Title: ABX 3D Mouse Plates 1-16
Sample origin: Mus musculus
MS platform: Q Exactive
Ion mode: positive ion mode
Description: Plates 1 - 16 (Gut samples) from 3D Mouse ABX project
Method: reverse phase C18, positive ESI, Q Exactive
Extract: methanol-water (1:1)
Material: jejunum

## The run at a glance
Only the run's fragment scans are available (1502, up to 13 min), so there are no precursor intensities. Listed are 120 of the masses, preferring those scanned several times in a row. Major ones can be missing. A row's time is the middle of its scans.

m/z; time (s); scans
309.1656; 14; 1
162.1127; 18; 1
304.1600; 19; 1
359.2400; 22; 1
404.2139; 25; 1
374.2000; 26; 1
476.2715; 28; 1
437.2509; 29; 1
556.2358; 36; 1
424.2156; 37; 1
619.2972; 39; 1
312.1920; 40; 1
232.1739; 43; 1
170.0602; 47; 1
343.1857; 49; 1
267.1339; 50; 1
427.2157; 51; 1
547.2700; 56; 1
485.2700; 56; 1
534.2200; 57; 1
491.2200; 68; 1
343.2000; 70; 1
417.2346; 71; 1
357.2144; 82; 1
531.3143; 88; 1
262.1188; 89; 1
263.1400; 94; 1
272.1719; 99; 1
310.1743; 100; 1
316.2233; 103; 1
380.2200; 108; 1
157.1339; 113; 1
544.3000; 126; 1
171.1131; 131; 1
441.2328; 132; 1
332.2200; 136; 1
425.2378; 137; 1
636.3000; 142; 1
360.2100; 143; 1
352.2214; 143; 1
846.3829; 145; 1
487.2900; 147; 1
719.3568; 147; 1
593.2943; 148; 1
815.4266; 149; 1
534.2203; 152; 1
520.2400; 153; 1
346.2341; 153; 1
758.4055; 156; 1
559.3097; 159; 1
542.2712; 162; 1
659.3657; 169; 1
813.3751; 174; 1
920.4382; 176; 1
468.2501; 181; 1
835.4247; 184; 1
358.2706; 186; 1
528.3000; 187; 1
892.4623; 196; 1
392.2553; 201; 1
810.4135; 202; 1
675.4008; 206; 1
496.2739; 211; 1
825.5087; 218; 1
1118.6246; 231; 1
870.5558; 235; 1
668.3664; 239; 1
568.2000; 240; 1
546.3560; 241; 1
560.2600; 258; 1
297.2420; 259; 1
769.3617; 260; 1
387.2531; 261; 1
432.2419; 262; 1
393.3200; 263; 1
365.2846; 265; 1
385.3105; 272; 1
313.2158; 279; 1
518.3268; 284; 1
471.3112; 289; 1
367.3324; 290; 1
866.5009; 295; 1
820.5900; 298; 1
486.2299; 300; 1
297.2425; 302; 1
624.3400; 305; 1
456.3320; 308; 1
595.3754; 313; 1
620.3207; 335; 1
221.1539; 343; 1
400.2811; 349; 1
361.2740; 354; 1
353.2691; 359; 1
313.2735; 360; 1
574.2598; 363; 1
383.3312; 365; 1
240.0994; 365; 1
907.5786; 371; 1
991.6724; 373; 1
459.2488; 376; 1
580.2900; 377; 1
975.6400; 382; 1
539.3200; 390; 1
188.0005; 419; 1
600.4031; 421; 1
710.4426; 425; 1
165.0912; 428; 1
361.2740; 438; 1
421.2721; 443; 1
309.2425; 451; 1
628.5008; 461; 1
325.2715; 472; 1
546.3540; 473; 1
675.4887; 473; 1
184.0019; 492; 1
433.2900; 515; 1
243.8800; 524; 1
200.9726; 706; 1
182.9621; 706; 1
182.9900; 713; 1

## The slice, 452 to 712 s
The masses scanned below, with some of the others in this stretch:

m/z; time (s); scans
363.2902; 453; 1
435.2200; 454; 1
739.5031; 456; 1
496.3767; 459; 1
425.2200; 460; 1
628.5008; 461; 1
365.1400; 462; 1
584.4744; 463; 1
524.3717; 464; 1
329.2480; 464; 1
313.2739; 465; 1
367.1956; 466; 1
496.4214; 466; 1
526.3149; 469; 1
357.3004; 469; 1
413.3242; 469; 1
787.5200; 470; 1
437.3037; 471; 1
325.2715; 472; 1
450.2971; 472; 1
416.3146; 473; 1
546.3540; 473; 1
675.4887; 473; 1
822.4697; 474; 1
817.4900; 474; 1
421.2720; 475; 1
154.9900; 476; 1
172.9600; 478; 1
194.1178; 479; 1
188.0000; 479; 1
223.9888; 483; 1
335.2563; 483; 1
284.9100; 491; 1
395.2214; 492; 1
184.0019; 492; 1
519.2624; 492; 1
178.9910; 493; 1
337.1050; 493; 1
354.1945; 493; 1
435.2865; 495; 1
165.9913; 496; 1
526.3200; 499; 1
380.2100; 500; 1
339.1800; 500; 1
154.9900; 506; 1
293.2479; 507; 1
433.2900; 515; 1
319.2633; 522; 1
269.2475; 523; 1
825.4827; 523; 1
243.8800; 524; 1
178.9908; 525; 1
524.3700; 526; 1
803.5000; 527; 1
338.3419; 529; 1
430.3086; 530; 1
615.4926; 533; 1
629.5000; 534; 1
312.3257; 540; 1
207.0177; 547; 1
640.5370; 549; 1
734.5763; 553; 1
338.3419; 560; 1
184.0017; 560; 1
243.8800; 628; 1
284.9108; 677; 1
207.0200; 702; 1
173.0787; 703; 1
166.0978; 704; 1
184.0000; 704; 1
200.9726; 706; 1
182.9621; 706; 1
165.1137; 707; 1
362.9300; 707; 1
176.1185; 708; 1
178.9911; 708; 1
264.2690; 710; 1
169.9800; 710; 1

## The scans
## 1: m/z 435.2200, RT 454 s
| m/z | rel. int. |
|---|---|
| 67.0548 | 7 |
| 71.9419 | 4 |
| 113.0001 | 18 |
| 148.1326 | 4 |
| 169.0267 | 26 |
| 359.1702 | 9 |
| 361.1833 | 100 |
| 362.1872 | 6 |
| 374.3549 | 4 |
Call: Low-mass fragments fit 67.0548 C5H7+. Formula candidates: C18H36NaO10+ 0.47. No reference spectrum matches.

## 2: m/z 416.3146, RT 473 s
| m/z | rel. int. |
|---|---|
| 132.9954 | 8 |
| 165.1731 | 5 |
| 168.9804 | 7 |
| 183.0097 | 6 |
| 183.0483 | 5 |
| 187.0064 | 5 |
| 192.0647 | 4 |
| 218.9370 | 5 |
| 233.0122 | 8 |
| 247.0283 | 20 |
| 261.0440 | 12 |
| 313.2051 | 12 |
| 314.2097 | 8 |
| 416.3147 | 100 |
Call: Composition C24H43NNaO3+; not identified further. Another ion of the same compound would help confirm this.

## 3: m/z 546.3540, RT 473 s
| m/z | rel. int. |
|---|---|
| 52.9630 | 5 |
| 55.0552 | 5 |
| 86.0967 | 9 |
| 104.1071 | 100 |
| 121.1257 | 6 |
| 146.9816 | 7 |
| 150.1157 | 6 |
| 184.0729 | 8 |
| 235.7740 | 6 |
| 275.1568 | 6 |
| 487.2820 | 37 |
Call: Tentatively the lipid LPC 18:0 (C26H54NO7P, [M+Na]+).
Fragment ions: 55.0552 = C4H7+; 86.0967 = C5H12N+; 104.1071 = C5H14NO+; 146.9816 = C2H5NaO4P+; 487.2820 = C23H45NaO7P+ (C3H9N lost)

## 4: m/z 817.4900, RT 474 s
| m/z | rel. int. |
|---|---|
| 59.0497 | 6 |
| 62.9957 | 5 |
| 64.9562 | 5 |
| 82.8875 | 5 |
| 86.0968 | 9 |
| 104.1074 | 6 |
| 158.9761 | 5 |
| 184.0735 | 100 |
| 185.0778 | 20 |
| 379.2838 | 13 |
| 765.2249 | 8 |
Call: Low-mass fragments fit 104.1074 C5H14NO+, 86.0968 C5H12N+, 59.0497 C3H7O+. No confident formula. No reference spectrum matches.

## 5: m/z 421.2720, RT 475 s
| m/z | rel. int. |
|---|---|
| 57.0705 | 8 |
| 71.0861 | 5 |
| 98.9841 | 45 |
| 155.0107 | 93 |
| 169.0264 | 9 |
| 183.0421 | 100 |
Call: Tentative composition C21H42O6P+.
Fragment ions: 57.0705 = C4H9+; 71.0861 = C5H11+; 98.9841 = H4O4P+; 155.0107 = C3H8O5P+; 169.0264 = C4H10O5P+; 183.0421 = C5H12O5P+

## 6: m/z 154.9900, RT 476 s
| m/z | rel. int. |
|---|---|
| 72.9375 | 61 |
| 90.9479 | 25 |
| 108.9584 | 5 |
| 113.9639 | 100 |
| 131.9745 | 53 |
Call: Likely inorganic or metal-containing ion.

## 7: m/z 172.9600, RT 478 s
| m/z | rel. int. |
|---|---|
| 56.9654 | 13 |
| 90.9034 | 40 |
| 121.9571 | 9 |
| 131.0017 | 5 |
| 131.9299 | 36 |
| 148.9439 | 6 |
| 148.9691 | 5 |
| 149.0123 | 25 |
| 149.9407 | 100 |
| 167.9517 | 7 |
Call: Likely inorganic or metal-containing ion.

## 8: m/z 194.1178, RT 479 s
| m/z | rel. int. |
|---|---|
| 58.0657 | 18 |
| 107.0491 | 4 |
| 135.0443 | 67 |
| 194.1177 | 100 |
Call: Tentatively (4-carboxyphenyl)methyl-trimethylazanium, C[N+](C)(C)Cc1ccc(C(=O)O)cc1 (C11H16NO2, [M]+).
Ranked candidates for C11H16NO2 [M]+: (4-carboxyphenyl)methyl-trimethylazanium, C[N+](C)(C)Cc1ccc(C(=O)O)cc1 0.58; (3-carboxyphenyl)methyl-trimethylazanium, C[N+](C)(C)Cc1cccc(C(=O)O)c1 0.06; not listed 0.36
Fragment ions: 58.0657 = C3H8N+ (C8H8O2 lost); 107.0491 = C7H7O+ (C4H9NO lost); 135.0443 = C8H7O2+ (C3H9N lost); 194.1177 = C11H16NO2+ precursor

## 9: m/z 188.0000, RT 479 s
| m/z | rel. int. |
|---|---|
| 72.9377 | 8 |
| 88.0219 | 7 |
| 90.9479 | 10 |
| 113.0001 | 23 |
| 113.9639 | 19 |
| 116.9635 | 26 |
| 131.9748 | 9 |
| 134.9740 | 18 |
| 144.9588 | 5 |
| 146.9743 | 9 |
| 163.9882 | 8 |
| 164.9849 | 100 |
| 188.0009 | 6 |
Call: Likely inorganic or metal-containing ion.

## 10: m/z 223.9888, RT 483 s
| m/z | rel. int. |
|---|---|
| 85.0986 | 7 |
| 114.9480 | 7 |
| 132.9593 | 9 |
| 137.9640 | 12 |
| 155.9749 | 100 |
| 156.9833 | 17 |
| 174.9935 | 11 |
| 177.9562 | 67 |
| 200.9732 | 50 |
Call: Likely inorganic or metal-containing ion.

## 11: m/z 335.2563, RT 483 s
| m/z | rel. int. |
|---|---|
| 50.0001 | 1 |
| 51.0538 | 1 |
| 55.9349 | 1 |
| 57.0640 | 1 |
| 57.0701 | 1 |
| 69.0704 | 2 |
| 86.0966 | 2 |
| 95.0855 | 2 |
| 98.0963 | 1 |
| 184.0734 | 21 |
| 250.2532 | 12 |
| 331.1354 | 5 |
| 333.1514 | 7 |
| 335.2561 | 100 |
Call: Low-mass fragments fit 98.0963 C6H12N+, 95.0855 C7H11+, 86.0966 C5H12N+, 69.0704 C5H9+, 57.0701 C4H9+. No confident formula. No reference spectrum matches.

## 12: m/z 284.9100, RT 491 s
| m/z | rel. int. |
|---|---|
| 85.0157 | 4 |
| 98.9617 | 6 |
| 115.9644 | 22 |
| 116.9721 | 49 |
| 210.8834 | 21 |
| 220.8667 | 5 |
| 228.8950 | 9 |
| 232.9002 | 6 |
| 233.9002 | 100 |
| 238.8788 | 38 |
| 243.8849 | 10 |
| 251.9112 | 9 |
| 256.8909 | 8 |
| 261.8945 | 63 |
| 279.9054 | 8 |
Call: Likely inorganic or metal-containing ion.

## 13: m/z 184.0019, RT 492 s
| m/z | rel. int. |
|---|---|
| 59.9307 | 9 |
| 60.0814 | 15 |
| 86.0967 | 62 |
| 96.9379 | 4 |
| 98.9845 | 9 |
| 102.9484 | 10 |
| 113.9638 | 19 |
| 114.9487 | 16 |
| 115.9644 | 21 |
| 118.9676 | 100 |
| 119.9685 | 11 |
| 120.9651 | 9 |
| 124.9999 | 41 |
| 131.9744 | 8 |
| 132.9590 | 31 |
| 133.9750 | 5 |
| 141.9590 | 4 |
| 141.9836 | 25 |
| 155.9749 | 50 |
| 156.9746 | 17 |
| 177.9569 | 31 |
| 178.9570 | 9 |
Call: Likely inorganic or metal-containing ion.

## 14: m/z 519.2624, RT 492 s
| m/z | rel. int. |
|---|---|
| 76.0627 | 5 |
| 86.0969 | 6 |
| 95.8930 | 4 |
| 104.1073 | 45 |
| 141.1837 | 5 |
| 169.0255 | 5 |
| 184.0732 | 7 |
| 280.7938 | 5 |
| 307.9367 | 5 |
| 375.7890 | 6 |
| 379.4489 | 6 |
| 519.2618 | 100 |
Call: Low-mass fragments fit 104.1073 C5H14NO+, 86.0969 C5H12N+. Commonly read as 104.1073 (choline), though other structures fit. No confident formula. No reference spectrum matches.

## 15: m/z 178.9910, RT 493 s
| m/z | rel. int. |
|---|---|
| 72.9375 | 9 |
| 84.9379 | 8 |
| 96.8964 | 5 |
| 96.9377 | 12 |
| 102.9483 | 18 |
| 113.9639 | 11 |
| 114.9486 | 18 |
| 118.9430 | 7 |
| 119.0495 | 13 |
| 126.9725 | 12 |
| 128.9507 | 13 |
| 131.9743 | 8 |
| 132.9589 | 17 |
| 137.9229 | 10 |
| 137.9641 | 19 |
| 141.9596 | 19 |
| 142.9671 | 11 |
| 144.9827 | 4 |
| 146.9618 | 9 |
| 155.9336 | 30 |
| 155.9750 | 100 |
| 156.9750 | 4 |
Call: Likely inorganic or metal-containing ion.

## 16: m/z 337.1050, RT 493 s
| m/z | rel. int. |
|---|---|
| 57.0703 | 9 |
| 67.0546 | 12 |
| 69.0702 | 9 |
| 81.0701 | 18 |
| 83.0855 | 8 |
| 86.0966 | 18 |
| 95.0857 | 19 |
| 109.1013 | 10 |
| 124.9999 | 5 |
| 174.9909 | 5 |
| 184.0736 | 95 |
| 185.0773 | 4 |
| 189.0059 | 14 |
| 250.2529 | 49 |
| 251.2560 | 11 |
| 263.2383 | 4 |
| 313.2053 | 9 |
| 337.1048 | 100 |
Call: Low-mass fragments fit 109.1013 C8H13+, 95.0857 C7H11+, 86.0966 C5H12N+, 83.0855 C6H11+, 81.0701 C6H9+, 69.0702 C5H9+, 67.0546 C5H7+, 57.0703 C4H9+. No confident formula. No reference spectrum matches.

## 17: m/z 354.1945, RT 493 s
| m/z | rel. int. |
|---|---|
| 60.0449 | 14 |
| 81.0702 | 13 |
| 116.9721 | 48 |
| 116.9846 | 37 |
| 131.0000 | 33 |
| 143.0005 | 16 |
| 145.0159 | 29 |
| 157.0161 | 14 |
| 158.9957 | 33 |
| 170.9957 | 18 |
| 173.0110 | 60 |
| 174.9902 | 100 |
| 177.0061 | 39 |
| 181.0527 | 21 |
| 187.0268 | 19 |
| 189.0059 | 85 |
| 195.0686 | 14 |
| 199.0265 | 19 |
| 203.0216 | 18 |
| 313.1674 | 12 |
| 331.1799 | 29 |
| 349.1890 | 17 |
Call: Low-mass fragments fit 81.0702 C6H9+, 60.0449 C2H6NO+. No confident formula. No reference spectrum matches.

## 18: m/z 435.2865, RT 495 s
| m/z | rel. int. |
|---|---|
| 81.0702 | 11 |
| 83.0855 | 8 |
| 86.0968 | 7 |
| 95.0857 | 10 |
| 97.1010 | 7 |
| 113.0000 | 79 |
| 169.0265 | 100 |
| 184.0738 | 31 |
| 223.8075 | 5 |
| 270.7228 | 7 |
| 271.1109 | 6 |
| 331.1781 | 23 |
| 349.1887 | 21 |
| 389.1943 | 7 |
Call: Low-mass fragments fit 97.1010 C7H13+, 95.0857 C7H11+, 86.0968 C5H12N+, 83.0855 C6H11+, 81.0702 C6H9+. Formula candidates: C22H44O6P+ 0.32. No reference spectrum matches.

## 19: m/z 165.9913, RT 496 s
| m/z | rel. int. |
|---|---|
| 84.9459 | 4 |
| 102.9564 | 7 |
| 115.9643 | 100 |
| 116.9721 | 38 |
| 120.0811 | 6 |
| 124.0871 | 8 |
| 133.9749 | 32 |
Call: Likely inorganic or metal-containing ion.

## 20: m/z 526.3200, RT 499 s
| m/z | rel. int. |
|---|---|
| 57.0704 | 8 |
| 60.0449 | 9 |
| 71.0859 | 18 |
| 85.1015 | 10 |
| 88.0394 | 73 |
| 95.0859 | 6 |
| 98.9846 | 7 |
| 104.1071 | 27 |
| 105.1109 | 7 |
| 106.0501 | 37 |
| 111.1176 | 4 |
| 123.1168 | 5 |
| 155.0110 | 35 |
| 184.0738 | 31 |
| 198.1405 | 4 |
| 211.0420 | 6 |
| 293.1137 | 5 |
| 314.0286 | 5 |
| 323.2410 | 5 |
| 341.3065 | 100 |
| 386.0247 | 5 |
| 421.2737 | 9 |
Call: Low-mass fragments fit 106.0501 C3H8NO3+, 104.1071 C5H14NO+, 95.0859 C7H11+, 88.0394 C3H6NO2+, 85.1015 C6H13+, 71.0859 C5H11+, 60.0449 C2H6NO+, 57.0704 C4H9+. Commonly read as 104.1071 (choline), though other structures fit. No confident formula. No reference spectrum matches.

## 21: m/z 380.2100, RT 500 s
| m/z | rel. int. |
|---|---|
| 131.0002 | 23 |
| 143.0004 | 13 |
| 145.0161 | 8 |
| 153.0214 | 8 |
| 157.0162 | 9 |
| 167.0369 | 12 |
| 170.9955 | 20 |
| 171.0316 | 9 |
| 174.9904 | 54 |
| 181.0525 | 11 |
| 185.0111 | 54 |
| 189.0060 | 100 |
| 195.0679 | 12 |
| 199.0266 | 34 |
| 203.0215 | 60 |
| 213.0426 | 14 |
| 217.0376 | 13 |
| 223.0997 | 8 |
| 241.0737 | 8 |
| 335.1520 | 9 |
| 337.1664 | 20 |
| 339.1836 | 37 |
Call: Likely metal adduct ion.

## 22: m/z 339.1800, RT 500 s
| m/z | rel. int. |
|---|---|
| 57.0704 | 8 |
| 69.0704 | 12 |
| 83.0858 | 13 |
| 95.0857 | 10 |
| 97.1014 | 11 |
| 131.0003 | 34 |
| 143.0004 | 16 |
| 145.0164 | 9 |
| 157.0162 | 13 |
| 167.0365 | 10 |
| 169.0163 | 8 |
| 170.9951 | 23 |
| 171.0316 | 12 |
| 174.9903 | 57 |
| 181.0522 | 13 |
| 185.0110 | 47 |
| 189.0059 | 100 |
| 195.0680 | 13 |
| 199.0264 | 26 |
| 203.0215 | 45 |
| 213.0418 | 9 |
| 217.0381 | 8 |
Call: Tentative composition C18H27O6+. The call may need more than this one scan. Some main peaks are unassigned, so the spectrum may be mixed.

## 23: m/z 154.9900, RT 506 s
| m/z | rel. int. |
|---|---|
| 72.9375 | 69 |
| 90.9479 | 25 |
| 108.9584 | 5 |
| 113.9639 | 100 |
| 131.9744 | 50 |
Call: Likely inorganic or metal-containing ion.

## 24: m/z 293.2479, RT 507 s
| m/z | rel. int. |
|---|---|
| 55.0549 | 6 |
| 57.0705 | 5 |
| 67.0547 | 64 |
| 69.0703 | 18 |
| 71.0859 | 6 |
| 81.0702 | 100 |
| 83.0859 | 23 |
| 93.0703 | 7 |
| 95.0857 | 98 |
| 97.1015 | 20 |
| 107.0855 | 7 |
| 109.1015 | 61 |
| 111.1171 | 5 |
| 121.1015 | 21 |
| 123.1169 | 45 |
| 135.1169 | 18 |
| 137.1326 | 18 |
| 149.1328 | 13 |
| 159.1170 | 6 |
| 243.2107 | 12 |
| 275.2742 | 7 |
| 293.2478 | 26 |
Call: Tentatively the lipid FA 18:3 methyl ester (C19H32O2, [M+H]+).
Fragment ions: 55.0549 = C4H7+; 57.0705 = C4H9+; 67.0547 = C5H7+; 69.0703 = C5H9+; 71.0859 = C5H11+; 81.0702 = C6H9+; 83.0859 = C6H11+; 93.0703 = C7H9+; 95.0857 = C7H11+ (C12H22O2 lost); 97.1015 = C7H13+ (C12H20O2 lost); 107.0855 = C8H11+ (C11H22O2 lost); 109.1015 = C8H13+ (C11H20O2 lost); 111.1171 = C8H15+ (C11H18O2 lost); 121.1015 = C9H13+ (C10H20O2 lost); 123.1169 = C9H15+ (C10H18O2 lost); 135.1169 = C10H15+ (C9H18O2 lost); 137.1326 = C10H17+ (C9H16O2 lost); 149.1328 = C11H17+ (C8H16O2 lost); 159.1170 = C12H15+; 243.2107 = C18H27+; 293.2478 = C19H33O2+ precursor

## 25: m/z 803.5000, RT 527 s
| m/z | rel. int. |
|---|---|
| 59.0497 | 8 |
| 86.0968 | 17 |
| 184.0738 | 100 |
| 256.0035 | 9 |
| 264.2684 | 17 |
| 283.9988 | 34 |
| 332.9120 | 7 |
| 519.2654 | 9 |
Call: Low-mass fragments fit 86.0968 C5H12N+, 59.0497 C3H7O+. No confident formula. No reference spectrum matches.

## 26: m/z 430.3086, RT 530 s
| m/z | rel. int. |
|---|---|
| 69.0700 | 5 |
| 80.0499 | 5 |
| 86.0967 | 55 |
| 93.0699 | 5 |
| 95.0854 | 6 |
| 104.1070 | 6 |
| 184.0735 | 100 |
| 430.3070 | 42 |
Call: Formula candidates: C23H45NO4P+ 0.54. The first would be C23H44NO4P as [M+H]+. Assuming C23H45NO4P+: assigned ions: 184.0735 C5H15NO4P+, 104.1070 C5H14NO+, 95.0854 C7H11+, 93.0699 C7H9+, 86.0967 C5H12N+, 80.0499 C5H6N+, 69.0700 C5H9+. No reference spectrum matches.

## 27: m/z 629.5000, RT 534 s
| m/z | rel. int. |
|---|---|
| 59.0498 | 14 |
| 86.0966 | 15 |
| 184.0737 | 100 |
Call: Low-mass fragments fit 86.0966 C5H12N+, 59.0498 C3H7O+. No confident formula. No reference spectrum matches.

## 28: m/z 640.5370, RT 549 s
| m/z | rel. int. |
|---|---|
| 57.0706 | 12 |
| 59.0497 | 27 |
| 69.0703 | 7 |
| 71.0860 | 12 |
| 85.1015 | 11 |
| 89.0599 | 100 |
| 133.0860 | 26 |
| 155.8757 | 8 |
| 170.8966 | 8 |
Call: Tentatively CCCCCCCCCCCCCCCCCCOCCOCCOCCOCCOCCOCCOCCOCCO or a related isomer (C34H70O9, [M+NH4]+).
Fragment ions: 57.0706 = C4H9+; 59.0497 = C3H7O+; 69.0703 = C5H9+; 71.0860 = C5H11+; 85.1015 = C6H13+

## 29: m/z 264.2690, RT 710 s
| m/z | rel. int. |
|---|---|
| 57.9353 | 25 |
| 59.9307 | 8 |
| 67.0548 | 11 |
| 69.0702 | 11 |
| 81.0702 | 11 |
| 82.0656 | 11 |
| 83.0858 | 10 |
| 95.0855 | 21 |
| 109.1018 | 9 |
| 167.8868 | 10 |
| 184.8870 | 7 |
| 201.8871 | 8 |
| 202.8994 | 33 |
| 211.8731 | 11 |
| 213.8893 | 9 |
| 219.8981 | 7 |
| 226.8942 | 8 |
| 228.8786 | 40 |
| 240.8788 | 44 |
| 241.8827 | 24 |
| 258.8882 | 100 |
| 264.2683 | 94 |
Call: Composition C18H34N+; not identified further. May be an in-source fragment. Some main peaks are unassigned, so the spectrum may be mixed.

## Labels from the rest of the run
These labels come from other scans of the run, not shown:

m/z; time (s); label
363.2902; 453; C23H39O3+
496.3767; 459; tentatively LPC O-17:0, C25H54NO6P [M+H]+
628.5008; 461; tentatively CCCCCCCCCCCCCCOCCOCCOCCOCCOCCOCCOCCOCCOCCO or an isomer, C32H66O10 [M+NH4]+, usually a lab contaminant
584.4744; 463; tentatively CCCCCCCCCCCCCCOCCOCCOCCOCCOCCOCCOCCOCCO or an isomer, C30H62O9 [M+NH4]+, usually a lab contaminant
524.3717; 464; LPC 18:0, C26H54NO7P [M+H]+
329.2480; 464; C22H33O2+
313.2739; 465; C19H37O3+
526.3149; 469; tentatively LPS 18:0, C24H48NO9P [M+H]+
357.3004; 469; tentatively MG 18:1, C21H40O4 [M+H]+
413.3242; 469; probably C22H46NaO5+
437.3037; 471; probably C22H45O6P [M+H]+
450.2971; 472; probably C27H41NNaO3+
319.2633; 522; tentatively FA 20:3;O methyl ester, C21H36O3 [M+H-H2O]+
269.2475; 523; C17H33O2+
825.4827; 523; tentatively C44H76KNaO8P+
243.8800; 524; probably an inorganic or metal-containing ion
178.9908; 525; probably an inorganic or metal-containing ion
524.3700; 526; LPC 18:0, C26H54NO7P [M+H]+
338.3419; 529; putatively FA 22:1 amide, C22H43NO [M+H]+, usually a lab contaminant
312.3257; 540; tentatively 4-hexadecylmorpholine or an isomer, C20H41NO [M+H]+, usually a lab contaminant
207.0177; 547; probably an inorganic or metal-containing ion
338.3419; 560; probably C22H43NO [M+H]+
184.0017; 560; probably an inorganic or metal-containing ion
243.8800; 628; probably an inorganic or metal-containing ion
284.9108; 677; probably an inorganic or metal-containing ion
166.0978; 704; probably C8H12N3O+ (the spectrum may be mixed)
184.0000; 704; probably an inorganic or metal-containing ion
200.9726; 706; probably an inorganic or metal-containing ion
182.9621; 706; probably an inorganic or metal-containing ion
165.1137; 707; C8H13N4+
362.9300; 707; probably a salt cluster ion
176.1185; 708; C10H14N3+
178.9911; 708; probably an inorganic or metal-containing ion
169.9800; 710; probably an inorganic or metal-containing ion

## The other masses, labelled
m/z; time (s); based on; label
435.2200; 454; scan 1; no label
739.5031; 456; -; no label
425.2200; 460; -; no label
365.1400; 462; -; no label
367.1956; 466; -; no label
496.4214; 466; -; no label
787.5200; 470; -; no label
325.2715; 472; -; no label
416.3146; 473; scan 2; probably C24H43NNaO3+
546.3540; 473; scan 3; tentatively LPC 18:0, C26H54NO7P [M+Na]+
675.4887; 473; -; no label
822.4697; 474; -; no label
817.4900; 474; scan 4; no label
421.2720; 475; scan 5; tentatively C21H42O6P+
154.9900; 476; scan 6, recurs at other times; probably an inorganic or metal-containing ion (perhaps background, or a peak's tail)
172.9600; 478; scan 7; probably an inorganic or metal-containing ion
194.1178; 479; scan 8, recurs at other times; tentatively (4-carboxyphenyl)methyl-trimethylazanium, C11H16NO2 [M]+, usually a lab contaminant (perhaps background, or a peak's tail)
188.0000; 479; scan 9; probably an inorganic or metal-containing ion
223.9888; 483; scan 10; probably an inorganic or metal-containing ion
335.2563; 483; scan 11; no label
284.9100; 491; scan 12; probably an inorganic or metal-containing ion
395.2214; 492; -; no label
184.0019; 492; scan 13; probably an inorganic or metal-containing ion
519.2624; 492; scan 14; no label
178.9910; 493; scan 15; probably an inorganic or metal-containing ion
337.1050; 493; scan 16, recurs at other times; no label (perhaps background, or a peak's tail)
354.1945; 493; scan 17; no label
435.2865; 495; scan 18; no label
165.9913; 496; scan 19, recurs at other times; probably an inorganic or metal-containing ion (perhaps background, or a peak's tail)
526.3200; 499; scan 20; no label
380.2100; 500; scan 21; probably a metal adduct ion
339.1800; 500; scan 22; tentatively C18H27O6+ (the spectrum may be mixed)
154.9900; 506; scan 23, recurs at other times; probably an inorganic or metal-containing ion (perhaps background, or a peak's tail)
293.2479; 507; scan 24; tentatively FA 18:3 methyl ester, C19H32O2 [M+H]+
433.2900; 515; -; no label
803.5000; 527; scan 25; no label
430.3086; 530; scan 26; no label
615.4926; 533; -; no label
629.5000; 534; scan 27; no label
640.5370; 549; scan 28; tentatively CCCCCCCCCCCCCCCCCCOCCOCCOCCOCCOCCOCCOCCOCCO or an isomer, C34H70O9 [M+NH4]+, usually a lab contaminant
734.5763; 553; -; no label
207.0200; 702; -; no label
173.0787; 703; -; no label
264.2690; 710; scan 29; probably C18H34N+ (the spectrum may be mixed)